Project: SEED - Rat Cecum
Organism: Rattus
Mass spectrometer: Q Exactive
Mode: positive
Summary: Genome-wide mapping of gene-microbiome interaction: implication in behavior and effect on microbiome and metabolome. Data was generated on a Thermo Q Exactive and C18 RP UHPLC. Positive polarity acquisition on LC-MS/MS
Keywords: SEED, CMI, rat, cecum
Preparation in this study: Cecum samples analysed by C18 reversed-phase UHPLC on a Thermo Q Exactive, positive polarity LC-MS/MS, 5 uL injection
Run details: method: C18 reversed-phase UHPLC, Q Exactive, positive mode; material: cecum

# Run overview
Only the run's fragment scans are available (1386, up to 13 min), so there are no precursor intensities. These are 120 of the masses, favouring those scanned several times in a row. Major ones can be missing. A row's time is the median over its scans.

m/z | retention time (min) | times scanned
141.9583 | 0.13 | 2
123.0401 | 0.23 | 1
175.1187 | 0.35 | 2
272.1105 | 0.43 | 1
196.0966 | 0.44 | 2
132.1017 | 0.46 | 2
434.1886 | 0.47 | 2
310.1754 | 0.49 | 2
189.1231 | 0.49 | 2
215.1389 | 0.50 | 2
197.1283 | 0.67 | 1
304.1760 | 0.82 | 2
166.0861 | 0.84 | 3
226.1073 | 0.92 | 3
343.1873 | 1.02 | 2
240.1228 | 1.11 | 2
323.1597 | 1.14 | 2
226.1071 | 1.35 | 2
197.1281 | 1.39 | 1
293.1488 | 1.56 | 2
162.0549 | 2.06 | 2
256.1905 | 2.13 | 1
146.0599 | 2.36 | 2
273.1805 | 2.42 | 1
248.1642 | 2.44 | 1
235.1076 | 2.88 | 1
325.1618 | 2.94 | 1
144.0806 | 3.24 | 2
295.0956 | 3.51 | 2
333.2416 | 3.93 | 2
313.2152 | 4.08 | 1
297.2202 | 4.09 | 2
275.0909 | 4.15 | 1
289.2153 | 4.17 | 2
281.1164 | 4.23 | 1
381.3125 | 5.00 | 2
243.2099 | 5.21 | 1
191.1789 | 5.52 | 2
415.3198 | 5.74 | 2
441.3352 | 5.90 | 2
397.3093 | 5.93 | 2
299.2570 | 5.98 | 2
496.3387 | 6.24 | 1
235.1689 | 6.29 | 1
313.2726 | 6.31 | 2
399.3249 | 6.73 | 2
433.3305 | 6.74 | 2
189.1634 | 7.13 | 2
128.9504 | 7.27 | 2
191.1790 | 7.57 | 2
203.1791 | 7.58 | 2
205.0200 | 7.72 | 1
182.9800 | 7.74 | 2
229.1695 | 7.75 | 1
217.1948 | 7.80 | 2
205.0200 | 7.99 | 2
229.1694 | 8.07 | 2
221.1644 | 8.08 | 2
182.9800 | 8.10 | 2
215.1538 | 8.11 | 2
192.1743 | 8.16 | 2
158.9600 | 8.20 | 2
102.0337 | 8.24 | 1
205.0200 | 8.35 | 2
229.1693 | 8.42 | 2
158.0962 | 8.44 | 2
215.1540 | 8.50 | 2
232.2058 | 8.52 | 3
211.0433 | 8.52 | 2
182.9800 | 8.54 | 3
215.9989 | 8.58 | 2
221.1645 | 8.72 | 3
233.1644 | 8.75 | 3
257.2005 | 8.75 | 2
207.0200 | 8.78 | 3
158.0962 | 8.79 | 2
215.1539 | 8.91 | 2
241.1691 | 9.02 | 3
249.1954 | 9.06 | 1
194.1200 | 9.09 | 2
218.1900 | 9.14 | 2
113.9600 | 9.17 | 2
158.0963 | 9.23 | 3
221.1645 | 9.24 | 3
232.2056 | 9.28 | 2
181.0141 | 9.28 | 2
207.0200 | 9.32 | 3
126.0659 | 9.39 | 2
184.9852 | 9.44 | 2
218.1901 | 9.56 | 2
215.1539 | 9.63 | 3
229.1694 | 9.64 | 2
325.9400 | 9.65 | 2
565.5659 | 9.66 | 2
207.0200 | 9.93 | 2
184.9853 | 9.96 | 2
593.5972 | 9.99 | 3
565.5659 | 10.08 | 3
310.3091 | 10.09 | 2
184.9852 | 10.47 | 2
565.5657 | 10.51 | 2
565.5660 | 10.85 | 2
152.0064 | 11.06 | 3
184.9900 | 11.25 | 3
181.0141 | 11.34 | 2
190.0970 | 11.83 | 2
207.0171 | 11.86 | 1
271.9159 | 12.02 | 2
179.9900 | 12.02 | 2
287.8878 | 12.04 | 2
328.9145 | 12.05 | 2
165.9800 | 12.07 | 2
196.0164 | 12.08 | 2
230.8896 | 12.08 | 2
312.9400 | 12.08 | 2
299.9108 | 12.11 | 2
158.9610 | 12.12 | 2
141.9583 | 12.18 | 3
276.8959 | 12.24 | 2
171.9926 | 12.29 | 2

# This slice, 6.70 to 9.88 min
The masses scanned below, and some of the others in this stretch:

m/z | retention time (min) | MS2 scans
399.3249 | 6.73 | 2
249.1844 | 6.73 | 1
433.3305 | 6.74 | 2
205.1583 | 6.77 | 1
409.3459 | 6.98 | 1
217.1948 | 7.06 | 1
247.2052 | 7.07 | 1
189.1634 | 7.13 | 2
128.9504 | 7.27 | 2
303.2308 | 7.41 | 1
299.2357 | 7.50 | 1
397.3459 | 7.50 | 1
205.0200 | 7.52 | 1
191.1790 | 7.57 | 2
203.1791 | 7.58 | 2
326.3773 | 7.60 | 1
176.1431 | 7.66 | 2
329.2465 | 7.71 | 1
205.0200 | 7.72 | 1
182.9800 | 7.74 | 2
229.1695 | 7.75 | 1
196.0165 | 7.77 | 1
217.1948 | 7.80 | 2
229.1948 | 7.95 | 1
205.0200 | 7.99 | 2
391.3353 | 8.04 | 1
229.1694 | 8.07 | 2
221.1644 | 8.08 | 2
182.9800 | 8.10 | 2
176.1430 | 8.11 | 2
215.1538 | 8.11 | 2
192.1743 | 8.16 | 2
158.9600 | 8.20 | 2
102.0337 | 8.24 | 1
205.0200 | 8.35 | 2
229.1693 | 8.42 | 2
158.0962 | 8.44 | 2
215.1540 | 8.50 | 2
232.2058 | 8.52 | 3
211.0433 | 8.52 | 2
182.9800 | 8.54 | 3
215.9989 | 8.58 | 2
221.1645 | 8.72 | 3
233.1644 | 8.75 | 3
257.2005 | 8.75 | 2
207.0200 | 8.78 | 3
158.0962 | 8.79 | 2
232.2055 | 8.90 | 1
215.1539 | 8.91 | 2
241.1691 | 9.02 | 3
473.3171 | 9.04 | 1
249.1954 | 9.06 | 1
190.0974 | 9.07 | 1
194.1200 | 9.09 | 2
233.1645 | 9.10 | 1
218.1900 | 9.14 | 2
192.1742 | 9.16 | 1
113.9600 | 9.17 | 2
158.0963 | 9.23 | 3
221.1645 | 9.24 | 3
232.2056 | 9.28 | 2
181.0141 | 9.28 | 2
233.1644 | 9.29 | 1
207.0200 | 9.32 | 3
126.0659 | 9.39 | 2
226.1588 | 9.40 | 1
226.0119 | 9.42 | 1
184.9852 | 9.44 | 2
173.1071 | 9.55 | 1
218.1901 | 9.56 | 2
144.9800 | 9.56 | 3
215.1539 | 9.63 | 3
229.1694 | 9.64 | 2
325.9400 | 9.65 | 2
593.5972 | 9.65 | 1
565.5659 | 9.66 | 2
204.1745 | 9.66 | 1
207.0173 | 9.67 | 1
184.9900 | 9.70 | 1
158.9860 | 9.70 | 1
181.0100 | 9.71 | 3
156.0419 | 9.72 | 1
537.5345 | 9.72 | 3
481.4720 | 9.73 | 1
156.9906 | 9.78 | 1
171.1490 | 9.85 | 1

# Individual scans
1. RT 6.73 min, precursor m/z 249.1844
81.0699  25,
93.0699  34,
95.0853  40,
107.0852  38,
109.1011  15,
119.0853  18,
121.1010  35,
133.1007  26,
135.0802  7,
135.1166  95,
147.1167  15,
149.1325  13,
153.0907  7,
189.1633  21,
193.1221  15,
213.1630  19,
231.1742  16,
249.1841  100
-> Ion formula C16H25O2+; adduct and structure open. Confidence 1.00.

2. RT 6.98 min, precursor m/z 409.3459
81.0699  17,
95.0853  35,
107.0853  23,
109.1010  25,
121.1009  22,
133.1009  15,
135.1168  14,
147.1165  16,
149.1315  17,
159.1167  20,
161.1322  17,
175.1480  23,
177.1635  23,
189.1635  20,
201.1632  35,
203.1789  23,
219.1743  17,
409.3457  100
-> Ion formula C29H45O+; adduct and structure open. Confidence 1.00.

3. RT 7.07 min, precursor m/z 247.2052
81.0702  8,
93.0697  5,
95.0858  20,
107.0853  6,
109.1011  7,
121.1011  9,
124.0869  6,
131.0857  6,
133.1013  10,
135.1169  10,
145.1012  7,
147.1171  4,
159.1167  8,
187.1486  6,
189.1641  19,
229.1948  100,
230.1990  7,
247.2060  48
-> Ion formula C17H27O+; adduct and structure open. Confidence 1.00.

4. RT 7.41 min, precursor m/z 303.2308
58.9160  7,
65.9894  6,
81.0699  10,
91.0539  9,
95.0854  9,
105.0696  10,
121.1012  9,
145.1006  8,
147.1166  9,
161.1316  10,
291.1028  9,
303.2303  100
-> Ion formula C20H31O2+; adduct and structure open. Confidence 0.99.

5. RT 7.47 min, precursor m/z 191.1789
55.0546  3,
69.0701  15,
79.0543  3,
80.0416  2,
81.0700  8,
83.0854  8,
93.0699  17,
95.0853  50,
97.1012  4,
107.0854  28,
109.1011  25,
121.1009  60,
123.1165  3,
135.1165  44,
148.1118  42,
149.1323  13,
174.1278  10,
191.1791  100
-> Assigned ions: 121.1009 C9H13+, 95.0853 C7H11+. Ion formula C14H23+; adduct and structure open. Confidence 1.00.

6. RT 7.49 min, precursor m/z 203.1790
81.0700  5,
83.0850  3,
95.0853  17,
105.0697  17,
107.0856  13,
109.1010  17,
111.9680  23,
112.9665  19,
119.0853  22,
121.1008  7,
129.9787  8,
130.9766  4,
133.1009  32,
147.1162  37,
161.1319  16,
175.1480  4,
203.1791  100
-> Ion formula C15H23+; adduct and structure open. Confidence 1.00.

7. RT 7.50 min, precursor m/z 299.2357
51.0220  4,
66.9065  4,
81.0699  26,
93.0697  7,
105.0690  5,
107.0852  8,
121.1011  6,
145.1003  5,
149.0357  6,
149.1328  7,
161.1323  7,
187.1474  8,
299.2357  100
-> Fragments: 107.0852 C8H11+, 81.0699 C6H9+. Ion formula C21H31O+; adduct and structure open. Confidence 0.97.

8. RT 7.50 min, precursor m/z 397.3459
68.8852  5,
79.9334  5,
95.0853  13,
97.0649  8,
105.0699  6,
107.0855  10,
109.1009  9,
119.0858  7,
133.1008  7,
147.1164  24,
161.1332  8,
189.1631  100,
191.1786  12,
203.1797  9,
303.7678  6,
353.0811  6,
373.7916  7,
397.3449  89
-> Ion formula C28H45O+; adduct and structure open. Confidence 0.97.

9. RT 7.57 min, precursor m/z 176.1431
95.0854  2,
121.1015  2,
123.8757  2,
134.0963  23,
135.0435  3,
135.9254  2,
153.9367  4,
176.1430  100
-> Fragments: 134.0963 C9H12N+, 121.1015 C9H13+, 95.0854 C7H11+. Ion formula C12H18N+; adduct and structure open. Confidence 0.99.

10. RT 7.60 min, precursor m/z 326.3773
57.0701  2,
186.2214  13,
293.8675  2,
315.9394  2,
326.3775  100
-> [M]+ of C22H48N: Didecyl-dimethylammonium, CCCCCCCCCC[N+](C)(C)CCCCCCCCCC, or an isomer much like it. Confidence 0.90.

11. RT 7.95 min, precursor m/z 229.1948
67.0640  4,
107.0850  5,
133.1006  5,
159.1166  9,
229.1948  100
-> Assigned ions: 159.1166 C12H15+, 133.1006 C10H13+, 107.0850 C8H11+. Ion formula C17H25+; adduct and structure open. Confidence 0.96.

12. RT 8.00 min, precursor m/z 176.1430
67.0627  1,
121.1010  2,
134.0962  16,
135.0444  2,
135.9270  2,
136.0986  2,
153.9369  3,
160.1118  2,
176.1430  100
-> Ion formula C12H18N+; adduct and structure open. Confidence 1.00.

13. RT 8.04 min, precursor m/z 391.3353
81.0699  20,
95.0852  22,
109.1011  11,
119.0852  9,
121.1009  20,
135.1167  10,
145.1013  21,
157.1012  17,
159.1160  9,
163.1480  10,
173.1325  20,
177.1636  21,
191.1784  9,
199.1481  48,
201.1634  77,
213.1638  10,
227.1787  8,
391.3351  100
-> Ion formula C29H43+; adduct and structure open. Another ion of the same compound would help confirm this. Confidence 0.97.

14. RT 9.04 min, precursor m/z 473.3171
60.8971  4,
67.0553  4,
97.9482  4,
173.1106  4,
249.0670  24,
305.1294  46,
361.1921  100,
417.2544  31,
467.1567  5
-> Likely formula C29H45O3P ([M+H]+, ion C29H46O3P+). Confidence 0.91. Likely class: Benzene and substituted derivatives.
Possible structures for C29H45O3P [M+H]+ (probability):
0.25 CC(C)(C)c1ccc(OP(C)(=O)Oc2ccc(C(C)(C)C)cc2C(C)(C)C)c(C(C)(C)C)c1
0.14 bis(2,4-ditert-butylphenyl) methyl phosphite, COP(Oc1ccc(C(C)(C)C)cc1C(C)(C)C)Oc1ccc(C(C)(C)C)cc1C(C)(C)C
0.11 Cc1cc(C(C)(C)C)c(OP(O)Oc2ccc(C(C)(C)C)cc2C(C)(C)C)c(C(C)(C)C)c1
0.50 other

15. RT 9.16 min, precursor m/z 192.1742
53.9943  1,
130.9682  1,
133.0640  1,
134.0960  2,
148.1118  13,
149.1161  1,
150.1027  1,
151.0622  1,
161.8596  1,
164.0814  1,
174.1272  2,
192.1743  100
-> Ion formula C13H22N+; adduct and structure open. Confidence 1.00.

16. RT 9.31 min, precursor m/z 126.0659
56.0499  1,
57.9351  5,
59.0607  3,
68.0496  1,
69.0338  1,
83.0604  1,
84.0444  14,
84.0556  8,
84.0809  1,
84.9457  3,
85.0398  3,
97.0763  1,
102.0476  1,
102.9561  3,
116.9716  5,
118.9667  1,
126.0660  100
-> Fragments: 84.0556 C3H6N3+, 84.0444 C4H6NO+. Likely formula C5H7N3O ([M+H]+, ion C5H8N3O+). Confidence 0.99.
Possible structures for C5H7N3O [M+H]+ (probability):
0.48 2-amino-4-hydroxy-6-methylpyrimidine, Cc1cc(O)nc(N)n1
0.52 other

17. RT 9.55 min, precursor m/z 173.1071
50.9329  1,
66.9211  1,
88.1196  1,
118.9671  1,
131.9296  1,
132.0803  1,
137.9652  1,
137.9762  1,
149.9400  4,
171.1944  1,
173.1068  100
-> Ion formula probably C11H13N2+. This scan alone may not settle the call.

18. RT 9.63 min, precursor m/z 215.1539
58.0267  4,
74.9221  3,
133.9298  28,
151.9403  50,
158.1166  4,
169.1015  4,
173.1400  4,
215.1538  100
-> Ion formula probably C14H19N2+. Another ion of the same compound would help confirm this.

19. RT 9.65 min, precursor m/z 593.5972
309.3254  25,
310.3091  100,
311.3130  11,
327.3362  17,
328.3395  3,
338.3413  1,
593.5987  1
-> [M+H]+ of C38H76N2O2; probably CCCCCCCCCCCCCCCCCC(=O)NCCNC(=O)CCCCCCCCCCCCCCCCC or a near isomer. Confidence 0.75. Likely class: Fatty Acyls.

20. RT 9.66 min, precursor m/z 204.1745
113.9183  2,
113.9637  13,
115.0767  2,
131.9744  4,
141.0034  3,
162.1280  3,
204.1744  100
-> Ion formula probably C14H22N+. This scan alone may not settle the call.

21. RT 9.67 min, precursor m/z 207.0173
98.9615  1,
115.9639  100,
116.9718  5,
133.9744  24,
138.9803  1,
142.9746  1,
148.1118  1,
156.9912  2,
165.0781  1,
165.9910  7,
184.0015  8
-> Reads as inorganic or metal-containing ion. Confidence 0.80.

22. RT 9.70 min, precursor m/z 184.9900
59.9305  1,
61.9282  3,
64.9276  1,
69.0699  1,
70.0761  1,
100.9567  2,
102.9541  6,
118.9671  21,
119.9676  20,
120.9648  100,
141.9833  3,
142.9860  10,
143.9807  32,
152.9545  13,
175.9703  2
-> Reads as inorganic or metal-containing ion. Confidence 0.80.

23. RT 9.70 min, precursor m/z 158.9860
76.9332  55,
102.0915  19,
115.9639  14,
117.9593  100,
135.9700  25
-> Reads as inorganic or metal-containing ion. Confidence 0.80.

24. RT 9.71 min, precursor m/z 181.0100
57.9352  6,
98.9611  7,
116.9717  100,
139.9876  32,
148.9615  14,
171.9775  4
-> Reads as inorganic or metal-containing ion. Confidence 0.80.

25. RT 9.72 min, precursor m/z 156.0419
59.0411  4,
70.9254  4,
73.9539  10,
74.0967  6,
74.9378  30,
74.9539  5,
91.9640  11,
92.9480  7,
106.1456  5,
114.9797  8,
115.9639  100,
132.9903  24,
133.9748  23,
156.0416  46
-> Reads as inorganic or metal-containing ion. Confidence 0.80.

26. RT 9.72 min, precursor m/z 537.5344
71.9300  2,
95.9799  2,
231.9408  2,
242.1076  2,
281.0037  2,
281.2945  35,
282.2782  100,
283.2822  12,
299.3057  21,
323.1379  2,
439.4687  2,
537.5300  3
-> Tentatively N-[2-(hexadecanoylamino)ethyl]hexadecanamide, CCCCCCCCCCCCCCCC(=O)NCCNC(=O)CCCCCCCCCCCCCCC or a related isomer (C34H68N2O2, [M+H]+). Confidence 0.68.

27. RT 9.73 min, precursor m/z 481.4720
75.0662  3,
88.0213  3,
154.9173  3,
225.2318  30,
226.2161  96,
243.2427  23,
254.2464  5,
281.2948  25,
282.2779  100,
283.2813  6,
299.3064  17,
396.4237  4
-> Fragment formulas: 282.2779 C18H36NO+, 281.2948 C18H37N2+, 226.2161 C14H28NO+, 225.2318 C14H29N2+. Likely formula C30H60N2O2 ([M+H]+, ion C30H61N2O2+). Confidence 0.96.
Possible structures for C30H60N2O2 [M+H]+ (probability):
0.18 CCCCCCCCCCCCCCCC(=O)NCCNC(=O)CCCCCCCCCCC (in silico)
0.82 other

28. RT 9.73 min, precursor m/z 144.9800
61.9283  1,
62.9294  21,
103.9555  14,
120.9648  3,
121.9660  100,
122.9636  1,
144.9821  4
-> Reads as inorganic or metal-containing ion. This scan alone may not settle the call. Confidence 0.78.

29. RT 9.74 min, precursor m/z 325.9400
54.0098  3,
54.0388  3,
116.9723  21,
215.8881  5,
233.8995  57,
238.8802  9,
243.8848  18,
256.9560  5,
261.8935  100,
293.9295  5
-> Reads as inorganic or metal-containing ion. Confidence 0.80.

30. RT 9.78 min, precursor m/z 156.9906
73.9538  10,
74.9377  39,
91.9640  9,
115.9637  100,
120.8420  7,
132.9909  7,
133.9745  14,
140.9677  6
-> Reads as inorganic or metal-containing ion. Confidence 0.80.

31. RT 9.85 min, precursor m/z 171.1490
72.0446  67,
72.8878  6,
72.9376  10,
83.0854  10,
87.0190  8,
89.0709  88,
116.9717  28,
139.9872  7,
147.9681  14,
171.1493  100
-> Fragment formulas: 89.0709 C3H9N2O+, 83.0854 C6H11+, 72.0446 C3H6NO+. [M+H]+ of C9H18N2O; best candidate, uncertain: 3-Cyclohexyl-1,1-dimethylurea, CN(C)C(=O)NC1CCCCC1. Confidence 0.58.
Possible structures for C9H18N2O [M+H]+ (probability):
0.58 3-Cyclohexyl-1,1-dimethylurea, CN(C)C(=O)NC1CCCCC1
0.42 other

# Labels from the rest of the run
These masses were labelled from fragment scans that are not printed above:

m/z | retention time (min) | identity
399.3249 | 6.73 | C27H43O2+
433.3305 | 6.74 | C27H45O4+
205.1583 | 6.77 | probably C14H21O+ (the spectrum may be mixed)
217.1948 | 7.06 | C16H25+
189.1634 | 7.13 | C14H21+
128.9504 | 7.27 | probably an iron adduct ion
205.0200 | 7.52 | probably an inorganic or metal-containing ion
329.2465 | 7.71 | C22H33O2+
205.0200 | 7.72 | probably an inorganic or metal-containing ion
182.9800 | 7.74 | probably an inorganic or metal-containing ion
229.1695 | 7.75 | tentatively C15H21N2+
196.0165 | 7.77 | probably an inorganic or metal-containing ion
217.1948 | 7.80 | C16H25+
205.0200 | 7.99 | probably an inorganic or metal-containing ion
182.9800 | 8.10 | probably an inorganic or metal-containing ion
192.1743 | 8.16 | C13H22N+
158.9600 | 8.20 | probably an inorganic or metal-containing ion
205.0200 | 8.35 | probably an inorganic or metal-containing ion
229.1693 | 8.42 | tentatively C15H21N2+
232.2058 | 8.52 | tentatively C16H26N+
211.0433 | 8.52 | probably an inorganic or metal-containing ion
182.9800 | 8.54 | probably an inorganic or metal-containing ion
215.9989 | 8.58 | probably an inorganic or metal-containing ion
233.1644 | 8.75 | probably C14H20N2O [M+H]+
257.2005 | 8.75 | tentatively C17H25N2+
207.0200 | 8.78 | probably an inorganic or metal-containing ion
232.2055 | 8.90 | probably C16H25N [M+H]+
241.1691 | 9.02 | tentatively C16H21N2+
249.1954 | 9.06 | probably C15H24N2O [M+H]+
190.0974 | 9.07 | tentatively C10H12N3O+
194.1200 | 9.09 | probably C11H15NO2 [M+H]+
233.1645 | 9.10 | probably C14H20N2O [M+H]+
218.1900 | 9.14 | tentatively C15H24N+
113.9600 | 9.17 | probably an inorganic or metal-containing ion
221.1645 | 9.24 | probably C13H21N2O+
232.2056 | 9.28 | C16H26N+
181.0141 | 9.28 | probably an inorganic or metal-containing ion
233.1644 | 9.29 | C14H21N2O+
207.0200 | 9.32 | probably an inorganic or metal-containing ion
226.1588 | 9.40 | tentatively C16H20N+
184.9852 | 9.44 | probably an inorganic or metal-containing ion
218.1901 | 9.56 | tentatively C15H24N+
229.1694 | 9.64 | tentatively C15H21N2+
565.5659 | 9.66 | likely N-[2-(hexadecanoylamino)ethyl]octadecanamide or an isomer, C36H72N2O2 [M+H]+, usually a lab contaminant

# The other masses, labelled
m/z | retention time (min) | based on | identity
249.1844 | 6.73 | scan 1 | C16H25O2+
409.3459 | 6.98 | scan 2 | C29H45O+
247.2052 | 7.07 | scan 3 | C17H27O+
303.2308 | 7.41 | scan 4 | C20H31O2+
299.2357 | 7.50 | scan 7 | C21H31O+
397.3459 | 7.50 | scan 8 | C28H45O+
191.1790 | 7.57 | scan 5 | C14H23+
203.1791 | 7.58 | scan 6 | C15H23+
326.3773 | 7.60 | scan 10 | Didecyl-dimethylammonium or an isomer, C22H48N [M]+, usually a lab contaminant
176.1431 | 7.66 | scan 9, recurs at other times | C12H18N+ (perhaps background, or a peak's tail)
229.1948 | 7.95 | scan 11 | C17H25+
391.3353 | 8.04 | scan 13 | probably C29H43+
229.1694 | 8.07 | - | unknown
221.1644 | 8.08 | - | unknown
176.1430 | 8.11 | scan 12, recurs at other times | C12H18N+ (perhaps background, or a peak's tail)
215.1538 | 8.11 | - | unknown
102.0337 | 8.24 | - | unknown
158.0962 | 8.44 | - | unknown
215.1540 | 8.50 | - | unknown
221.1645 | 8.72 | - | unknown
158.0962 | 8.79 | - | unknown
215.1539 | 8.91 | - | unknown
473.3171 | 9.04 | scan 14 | probably C29H45O3P [M+H]+
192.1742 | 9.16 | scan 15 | C13H22N+
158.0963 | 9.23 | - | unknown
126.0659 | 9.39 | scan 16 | probably C5H7N3O [M+H]+
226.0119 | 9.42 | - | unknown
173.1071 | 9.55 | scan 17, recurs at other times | tentatively C11H13N2+ (perhaps background, or a peak's tail)
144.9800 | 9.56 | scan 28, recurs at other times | probably an inorganic or metal-containing ion (perhaps background, or a peak's tail)
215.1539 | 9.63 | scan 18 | tentatively C14H19N2+
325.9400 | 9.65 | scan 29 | probably an inorganic or metal-containing ion
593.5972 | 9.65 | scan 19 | likely CCCCCCCCCCCCCCCCCC(=O)NCCNC(=O)CCCCCCCCCCCCCCCCC or an isomer, C38H76N2O2 [M+H]+, usually a lab contaminant
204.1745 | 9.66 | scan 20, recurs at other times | tentatively C14H22N+ (perhaps background, or a peak's tail)
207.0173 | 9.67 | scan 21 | probably an inorganic or metal-containing ion
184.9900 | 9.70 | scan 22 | probably an inorganic or metal-containing ion
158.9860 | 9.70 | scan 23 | probably an inorganic or metal-containing ion
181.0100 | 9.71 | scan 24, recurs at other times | probably an inorganic or metal-containing ion (perhaps background, or a peak's tail)
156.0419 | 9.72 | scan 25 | probably an inorganic or metal-containing ion
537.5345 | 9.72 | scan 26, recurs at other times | tentatively N-[2-(hexadecanoylamino)ethyl]hexadecanamide or an isomer, C34H68N2O2 [M+H]+, usually a lab contaminant (perhaps background, or a peak's tail)
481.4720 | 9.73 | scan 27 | probably C30H60N2O2 [M+H]+
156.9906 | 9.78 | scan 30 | probably an inorganic or metal-containing ion
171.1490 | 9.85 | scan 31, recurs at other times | tentatively 3-Cyclohexyl-1,1-dimethylurea, C9H18N2O [M+H]+ (perhaps background, or a peak's tail)